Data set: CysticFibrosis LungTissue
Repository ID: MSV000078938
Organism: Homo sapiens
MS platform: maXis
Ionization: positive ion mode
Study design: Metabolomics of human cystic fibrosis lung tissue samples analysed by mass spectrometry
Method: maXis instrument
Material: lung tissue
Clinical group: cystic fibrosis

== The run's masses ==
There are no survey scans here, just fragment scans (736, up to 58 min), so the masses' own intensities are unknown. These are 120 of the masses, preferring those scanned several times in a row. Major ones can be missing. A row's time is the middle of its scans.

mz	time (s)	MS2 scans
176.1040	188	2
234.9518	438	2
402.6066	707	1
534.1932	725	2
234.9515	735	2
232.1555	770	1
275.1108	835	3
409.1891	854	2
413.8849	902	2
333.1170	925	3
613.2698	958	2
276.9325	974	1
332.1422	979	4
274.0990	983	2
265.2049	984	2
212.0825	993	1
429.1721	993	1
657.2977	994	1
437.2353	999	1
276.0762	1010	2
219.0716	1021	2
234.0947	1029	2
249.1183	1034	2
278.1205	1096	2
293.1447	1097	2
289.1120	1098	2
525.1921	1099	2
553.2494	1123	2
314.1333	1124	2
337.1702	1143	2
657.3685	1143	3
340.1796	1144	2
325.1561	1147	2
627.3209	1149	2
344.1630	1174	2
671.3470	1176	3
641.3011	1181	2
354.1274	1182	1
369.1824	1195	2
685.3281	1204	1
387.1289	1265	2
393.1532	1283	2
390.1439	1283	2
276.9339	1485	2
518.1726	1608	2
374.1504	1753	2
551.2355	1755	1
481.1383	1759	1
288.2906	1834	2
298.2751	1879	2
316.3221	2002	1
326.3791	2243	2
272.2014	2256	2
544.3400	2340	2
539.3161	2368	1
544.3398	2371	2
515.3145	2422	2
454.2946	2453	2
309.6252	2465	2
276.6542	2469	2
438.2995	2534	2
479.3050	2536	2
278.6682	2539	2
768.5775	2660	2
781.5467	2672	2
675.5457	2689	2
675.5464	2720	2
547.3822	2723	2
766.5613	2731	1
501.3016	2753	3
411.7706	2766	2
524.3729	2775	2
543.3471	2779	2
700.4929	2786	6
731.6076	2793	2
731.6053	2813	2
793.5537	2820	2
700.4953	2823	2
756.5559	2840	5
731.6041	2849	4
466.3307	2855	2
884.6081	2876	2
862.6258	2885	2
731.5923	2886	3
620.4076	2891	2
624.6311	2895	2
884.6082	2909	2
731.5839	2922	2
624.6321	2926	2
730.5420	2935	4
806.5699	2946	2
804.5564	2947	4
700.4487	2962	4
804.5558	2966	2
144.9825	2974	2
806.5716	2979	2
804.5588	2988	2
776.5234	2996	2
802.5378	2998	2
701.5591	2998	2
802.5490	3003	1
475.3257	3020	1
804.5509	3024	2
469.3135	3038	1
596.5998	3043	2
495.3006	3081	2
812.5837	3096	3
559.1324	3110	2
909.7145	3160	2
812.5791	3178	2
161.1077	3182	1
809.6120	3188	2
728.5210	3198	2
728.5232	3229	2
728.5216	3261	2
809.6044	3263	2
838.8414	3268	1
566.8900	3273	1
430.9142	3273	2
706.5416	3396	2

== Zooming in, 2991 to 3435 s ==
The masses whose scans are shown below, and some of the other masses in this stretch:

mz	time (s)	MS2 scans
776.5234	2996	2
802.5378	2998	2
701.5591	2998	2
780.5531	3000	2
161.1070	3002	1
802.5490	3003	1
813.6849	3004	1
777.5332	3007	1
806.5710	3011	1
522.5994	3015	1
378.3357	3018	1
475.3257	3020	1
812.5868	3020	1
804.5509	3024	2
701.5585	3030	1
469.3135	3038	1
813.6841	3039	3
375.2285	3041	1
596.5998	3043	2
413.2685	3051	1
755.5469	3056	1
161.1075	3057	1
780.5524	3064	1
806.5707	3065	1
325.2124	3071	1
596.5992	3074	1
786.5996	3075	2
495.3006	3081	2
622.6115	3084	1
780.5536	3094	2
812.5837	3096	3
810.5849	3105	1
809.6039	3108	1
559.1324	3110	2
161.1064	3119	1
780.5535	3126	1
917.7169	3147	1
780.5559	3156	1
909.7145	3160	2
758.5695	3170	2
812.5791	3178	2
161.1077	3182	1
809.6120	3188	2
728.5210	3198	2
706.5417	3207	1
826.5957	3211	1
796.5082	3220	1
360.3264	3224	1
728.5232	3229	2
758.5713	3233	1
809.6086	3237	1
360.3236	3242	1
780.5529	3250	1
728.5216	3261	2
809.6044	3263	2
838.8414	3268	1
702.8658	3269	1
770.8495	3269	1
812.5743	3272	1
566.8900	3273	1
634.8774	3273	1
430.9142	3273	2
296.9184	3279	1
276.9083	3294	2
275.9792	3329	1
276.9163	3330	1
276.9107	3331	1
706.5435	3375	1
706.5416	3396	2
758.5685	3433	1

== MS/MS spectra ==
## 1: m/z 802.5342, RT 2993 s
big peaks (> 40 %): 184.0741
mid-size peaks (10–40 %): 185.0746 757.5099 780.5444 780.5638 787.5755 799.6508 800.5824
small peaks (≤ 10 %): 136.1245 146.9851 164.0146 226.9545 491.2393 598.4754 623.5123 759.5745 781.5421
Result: Precursor loses CH3NO to 757.5099. Fragments: 757.5099 C45H74O7P+, 146.9851 C4H4O4P+. Tentative composition C46H77NO8P+.

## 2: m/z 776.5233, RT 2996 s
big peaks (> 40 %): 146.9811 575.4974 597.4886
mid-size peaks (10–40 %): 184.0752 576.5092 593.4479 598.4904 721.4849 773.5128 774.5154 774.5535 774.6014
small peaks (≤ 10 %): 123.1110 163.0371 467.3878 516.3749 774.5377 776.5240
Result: Tentative composition C44H75NO8P+. The call may need more than this one scan.

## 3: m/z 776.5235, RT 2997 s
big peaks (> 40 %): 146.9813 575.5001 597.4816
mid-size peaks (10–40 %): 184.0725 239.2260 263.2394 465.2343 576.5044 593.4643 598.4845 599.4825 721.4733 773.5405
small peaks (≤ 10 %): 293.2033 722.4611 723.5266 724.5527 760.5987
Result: Assigned ions: 721.4733 C41H70O8P+, 184.0725 C5H15NO4P+. Tentative composition C44H75NO8P+.

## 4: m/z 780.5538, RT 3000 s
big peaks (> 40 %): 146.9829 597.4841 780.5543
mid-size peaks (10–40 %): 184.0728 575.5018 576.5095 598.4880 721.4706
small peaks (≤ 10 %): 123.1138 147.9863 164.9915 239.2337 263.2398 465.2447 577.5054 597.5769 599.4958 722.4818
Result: Assigned product ions: 722.4818 C38H70NNaO8P+, 721.4706 C39H71NaO8P+, 263.2398 C18H31O+, 164.9915 C2H7NaO5P+. Likely formula C42H80NO8P ([M+Na]+, ion C42H80NNaO8P+). Class: Glycerophospholipids.

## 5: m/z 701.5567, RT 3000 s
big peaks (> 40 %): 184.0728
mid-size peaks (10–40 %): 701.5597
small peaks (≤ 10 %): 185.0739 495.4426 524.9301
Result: Likely the lipid SM 34:2;O2 (C39H77N2O6P, [M+H]+).

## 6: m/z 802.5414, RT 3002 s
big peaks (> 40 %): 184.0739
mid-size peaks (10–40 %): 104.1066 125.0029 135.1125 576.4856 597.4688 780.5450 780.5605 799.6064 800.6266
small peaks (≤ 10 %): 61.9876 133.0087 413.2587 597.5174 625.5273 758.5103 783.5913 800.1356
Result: Peaks explained: 758.5103 C44H73NO7P+, 104.1066 C5H14NO+. Likely formula C46H76NO8P ([M+H]+, ion C46H77NO8P+).

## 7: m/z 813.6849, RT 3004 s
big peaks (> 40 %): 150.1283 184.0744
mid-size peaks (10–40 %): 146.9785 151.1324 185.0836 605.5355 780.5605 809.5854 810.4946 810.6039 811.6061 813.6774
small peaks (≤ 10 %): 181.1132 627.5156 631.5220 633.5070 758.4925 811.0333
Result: Assigned product ions: 605.5355 C34H74N2O4P+, 150.1283 C10H16N+. Tentative composition C47H94N2O6P+.

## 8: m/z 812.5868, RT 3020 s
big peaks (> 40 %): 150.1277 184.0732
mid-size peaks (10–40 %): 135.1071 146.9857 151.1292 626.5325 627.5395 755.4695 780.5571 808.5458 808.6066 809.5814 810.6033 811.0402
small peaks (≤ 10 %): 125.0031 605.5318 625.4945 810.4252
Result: Precursor loses CH4O to 780.5571. Fragments: 780.5571 C44H79NO8P+, 627.5395 C41H71O4+, 625.4945 C37H70O5P+, 184.0732 C5H15NO4P+, 150.1277 C10H16N+, 146.9857 C4H4O4P+. Tentative composition C45H83NO9P+.

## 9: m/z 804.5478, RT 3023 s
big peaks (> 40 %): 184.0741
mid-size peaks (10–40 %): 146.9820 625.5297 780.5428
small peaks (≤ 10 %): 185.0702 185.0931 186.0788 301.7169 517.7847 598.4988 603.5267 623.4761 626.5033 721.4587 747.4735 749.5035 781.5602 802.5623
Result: Tentatively the lipid PC 38:7 (C46H78NO8P, [M+H]+).

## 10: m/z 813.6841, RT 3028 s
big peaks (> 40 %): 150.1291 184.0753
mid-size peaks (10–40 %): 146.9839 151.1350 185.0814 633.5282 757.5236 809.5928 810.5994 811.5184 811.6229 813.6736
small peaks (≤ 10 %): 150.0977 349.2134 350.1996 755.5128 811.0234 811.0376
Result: Peaks explained: 150.1291 C10H16N+, 146.9839 C4H4O4P+. Tentative composition C47H94N2O6P+.

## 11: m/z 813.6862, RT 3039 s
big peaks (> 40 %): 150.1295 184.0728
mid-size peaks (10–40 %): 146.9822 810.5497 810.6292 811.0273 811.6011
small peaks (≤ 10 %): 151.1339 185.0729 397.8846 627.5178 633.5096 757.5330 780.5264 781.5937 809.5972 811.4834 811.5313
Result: Likely formula C47H93N2O6P ([M+H]+, ion C47H94N2O6P+).

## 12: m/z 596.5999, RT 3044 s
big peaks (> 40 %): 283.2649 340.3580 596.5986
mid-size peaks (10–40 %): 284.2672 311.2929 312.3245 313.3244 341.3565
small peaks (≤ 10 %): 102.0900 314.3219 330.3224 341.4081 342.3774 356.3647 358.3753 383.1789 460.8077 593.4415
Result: The ion is C38H78NO3+. This scan alone may not settle the call.

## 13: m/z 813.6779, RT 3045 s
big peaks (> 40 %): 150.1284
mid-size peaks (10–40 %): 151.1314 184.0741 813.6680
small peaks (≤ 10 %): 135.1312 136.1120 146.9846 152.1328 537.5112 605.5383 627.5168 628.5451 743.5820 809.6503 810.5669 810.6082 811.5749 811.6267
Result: Assigned product ions: 150.1284 C10H16N+, 146.9846 C4H4O4P+. Likely the lipid SM 42:2;O2 (C47H93N2O6P, [M+H]+).

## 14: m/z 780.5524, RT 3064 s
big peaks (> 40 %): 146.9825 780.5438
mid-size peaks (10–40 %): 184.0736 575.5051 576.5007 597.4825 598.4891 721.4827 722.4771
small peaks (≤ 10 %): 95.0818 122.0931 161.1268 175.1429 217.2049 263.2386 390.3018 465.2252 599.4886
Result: Precursor loses C3H9N to 721.4827. Fragments: 722.4771 C38H70NNaO8P+, 721.4827 C39H71NaO8P+, 263.2386 C18H31O+. Likely formula C42H80NO8P ([M+Na]+, ion C42H80NNaO8P+).

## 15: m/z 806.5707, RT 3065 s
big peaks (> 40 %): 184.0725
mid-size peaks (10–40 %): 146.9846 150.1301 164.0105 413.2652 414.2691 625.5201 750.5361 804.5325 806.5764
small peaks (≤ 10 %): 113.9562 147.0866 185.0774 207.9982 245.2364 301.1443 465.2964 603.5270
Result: Peaks explained: 750.5361 C43H77NO7P+, 465.2964 C23H46O7P+, 184.0725 C5H15NO4P+, 164.0105 C4H7NO4P+, 146.9846 C4H4O4P+. Likely formula C46H80NO8P ([M+H]+, ion C46H81NO8P+).

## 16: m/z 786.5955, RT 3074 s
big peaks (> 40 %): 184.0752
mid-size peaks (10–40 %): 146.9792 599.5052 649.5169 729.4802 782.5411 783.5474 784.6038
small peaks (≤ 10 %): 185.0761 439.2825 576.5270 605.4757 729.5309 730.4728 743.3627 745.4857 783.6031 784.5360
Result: Tentative composition C44H85NO8P+.

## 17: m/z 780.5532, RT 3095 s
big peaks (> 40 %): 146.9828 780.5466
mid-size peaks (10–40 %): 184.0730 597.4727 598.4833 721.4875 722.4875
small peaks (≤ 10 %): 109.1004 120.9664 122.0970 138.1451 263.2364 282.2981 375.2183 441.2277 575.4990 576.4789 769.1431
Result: Precursor loses C3H9N to 721.4875. Likely formula C42H80NO8P ([M+Na]+, ion C42H80NNaO8P+). Class: Glycerophospholipids.

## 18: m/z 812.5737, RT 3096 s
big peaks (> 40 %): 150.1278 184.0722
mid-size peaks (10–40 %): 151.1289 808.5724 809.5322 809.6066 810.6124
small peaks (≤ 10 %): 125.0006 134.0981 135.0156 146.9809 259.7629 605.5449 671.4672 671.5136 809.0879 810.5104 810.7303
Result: Peaks explained: 671.4672 C37H68O8P+, 184.0722 C5H15NO4P+, 150.1278 C10H16N+, 134.0981 C9H12N+, 125.0006 C2H6O4P+. Tentative composition C45H83NO9P+.

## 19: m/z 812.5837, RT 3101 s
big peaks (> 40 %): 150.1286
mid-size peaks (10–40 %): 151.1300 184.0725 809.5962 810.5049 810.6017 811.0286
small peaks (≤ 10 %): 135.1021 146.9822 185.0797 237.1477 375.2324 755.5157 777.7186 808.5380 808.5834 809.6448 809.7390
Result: Fragments: 755.5157 C42H76O9P+, 184.0725 C5H15NO4P+, 150.1286 C10H16N+, 135.1021 C6H15O3+. Tentative composition C45H83NO9P+.

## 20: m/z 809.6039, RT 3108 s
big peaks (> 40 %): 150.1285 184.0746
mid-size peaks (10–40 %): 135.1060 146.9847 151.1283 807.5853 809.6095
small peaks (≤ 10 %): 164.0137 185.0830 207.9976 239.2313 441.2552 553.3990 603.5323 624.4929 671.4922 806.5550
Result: Peaks explained: 150.1285 C10H16N+, 146.9847 C4H4O4P+. Tentative composition C42H86N2O10P+.

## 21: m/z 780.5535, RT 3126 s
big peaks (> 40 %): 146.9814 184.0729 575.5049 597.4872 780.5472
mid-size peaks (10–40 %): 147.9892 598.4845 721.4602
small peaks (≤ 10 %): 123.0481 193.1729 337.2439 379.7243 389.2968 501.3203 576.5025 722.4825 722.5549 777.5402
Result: Tentatively the lipid PC 34:2 (C42H80NO8P, [M+Na]+).

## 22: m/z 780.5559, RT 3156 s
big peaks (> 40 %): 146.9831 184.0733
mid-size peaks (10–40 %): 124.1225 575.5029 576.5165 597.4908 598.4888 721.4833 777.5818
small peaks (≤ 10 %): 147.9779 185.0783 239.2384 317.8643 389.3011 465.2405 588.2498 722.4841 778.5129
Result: Precursor loses C3H9N to 721.4833. Assigned ions: 184.0733 C5H15NO4P+, 146.9831 C4H4O4P+. Tentatively the lipid PC 36:5 (C44H78NO8P, [M+H]+).

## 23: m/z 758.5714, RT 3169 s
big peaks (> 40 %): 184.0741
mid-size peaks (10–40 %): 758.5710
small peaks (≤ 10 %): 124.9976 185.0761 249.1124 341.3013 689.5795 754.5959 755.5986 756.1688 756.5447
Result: Likely formula C42H80NO8P ([M+H]+, ion C42H81NO8P+).

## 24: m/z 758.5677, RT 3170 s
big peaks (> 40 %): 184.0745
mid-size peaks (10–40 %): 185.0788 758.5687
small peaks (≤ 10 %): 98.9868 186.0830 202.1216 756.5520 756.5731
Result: Likely formula C42H80NO8P ([M+H]+, ion C42H81NO8P+). This scan alone may not settle the call.

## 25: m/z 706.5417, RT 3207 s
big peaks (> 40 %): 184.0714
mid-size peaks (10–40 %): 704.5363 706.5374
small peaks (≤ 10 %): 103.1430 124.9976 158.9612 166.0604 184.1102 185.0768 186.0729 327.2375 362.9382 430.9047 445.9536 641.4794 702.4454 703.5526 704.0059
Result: Likely the lipid PC 30:0 (C38H76NO8P, [M+H]+).

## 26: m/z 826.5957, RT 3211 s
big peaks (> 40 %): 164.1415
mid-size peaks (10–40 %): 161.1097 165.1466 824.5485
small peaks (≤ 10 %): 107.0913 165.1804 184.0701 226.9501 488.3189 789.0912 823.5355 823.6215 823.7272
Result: Tentative composition C46H85NO9P+. Much of the strong signal is not assigned to this ion.

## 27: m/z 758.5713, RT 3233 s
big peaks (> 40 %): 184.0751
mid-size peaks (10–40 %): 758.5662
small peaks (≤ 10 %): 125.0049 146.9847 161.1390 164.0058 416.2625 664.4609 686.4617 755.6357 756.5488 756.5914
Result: Likely formula C42H80NO8P ([M+H]+, ion C42H81NO8P+).

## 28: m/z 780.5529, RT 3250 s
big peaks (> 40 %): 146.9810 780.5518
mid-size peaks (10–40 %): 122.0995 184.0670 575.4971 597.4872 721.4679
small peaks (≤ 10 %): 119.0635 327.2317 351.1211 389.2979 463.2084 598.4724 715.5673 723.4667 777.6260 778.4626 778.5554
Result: Tentative composition C44H79NO8P+.

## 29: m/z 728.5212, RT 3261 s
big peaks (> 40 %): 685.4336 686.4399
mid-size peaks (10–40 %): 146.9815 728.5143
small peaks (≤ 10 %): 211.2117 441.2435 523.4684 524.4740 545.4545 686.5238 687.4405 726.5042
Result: Tentative composition C38H76NNaO8P+. The call may need more than this one scan. Much of the strong signal is not assigned to this ion.

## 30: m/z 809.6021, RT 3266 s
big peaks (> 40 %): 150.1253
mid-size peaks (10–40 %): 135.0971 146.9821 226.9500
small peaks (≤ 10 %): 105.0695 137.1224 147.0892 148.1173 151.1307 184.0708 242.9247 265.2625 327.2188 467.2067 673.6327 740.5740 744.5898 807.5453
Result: Fragment formulas: 265.2625 C17H33N2+, 105.0695 C8H9+. Tentative composition C42H86N2O10P+. Much of the strong signal is not assigned to this ion.

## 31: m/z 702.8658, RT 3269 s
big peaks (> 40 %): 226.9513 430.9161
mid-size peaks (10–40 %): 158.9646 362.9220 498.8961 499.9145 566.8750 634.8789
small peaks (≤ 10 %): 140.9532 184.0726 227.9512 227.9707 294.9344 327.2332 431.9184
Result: Likely salt cluster ion.

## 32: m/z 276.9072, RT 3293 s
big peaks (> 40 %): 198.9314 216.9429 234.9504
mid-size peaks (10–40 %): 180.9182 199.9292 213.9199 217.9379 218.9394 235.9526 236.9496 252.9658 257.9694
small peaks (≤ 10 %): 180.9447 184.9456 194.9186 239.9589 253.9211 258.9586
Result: Likely inorganic or metal-containing ion. This scan alone may not settle the call.

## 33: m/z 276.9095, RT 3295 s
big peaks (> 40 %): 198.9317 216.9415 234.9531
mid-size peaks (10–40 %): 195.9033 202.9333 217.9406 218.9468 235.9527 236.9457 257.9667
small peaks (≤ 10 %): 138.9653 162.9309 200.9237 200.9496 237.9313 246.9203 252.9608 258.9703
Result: Likely inorganic or metal-containing ion.

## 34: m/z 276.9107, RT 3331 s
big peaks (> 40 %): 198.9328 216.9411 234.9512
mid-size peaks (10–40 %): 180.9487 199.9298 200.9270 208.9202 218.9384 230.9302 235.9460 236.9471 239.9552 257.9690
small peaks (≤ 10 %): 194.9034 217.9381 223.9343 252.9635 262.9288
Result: Likely inorganic or metal-containing ion.

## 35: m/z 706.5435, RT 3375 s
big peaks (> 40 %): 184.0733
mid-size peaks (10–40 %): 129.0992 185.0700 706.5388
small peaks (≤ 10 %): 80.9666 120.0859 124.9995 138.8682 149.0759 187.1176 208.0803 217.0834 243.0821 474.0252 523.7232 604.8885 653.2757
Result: Assigned product ions: 217.0834 C6H18O6P+, 184.0733 C5H15NO4P+, 124.9995 C2H6O4P+. Likely the lipid PC 30:0 (C38H76NO8P, [M+H]+).

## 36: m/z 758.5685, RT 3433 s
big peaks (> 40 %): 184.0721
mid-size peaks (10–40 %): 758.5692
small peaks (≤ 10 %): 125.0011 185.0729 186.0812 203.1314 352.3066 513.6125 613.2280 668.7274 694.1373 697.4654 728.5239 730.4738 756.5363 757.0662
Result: Tentative composition C42H81NO8P+. The call may need more than this one scan.

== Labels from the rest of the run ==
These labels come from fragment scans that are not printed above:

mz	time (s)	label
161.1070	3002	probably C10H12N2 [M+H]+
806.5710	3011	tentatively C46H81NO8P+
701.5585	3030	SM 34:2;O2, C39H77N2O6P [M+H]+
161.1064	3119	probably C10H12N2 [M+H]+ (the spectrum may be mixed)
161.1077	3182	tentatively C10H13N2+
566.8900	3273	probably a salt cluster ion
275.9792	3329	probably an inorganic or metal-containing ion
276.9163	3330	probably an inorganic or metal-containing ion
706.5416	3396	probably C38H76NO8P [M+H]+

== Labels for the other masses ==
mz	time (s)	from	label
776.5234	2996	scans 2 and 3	tentatively C44H75NO8P+
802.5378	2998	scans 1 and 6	probably C46H76NO8P [M+H]+
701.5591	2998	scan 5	likely SM 34:2;O2, C39H77N2O6P [M+H]+
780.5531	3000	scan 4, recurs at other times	probably C42H80NO8P [M+Na]+ (perhaps background, or a peak's tail)
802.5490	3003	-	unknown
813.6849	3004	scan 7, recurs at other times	tentatively C47H94N2O6P+ (perhaps background, or a peak's tail)
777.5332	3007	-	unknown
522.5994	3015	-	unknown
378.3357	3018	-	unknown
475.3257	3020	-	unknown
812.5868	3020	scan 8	tentatively C45H83NO9P+
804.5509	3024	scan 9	tentatively PC 38:7, C46H78NO8P [M+H]+
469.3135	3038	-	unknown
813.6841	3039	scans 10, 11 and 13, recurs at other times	likely SM 42:2;O2, C47H93N2O6P [M+H]+ (perhaps background, or a peak's tail)
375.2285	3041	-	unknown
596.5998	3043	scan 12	probably C38H78NO3+
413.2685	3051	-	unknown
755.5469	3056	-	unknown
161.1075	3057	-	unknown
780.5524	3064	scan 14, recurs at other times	probably C42H80NO8P [M+Na]+ (perhaps background, or a peak's tail)
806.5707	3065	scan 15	probably C46H80NO8P [M+H]+
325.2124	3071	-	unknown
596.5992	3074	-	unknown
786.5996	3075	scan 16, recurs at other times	tentatively C44H85NO8P+ (perhaps background, or a peak's tail)
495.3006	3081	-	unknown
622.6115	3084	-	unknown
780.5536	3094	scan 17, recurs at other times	probably C42H80NO8P [M+Na]+ (perhaps background, or a peak's tail)
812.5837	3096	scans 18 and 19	tentatively C45H83NO9P+
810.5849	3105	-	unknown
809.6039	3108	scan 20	tentatively C42H86N2O10P+
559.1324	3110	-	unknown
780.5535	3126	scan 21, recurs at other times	tentatively PC 34:2, C42H80NO8P [M+Na]+ (perhaps background, or a peak's tail)
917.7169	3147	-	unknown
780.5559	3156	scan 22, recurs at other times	tentatively PC 36:5, C44H78NO8P [M+H]+ (perhaps background, or a peak's tail)
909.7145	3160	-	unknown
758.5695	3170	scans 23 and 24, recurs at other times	probably C42H80NO8P [M+H]+ (perhaps background, or a peak's tail)
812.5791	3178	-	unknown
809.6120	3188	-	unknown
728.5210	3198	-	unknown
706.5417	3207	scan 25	likely PC 30:0, C38H76NO8P [M+H]+
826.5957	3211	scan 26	tentatively C46H85NO9P+ (the spectrum may be mixed)
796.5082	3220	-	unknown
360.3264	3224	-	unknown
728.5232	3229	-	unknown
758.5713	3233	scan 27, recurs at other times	probably C42H80NO8P [M+H]+ (perhaps background, or a peak's tail)
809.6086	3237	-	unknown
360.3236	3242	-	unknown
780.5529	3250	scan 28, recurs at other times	tentatively C44H79NO8P+ (perhaps background, or a peak's tail)
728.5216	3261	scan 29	tentatively C38H76NNaO8P+ (the spectrum may be mixed)
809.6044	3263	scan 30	tentatively C42H86N2O10P+ (the spectrum may be mixed)
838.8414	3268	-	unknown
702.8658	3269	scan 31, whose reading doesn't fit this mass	unknown
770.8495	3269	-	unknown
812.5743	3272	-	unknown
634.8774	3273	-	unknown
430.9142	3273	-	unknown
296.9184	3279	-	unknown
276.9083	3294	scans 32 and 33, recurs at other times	probably an inorganic or metal-containing ion (perhaps background, or a peak's tail)
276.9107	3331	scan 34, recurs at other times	probably an inorganic or metal-containing ion (perhaps background, or a peak's tail)
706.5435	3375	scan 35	likely PC 30:0, C38H76NO8P [M+H]+
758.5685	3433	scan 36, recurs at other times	tentatively C42H81NO8P+ (perhaps background, or a peak's tail)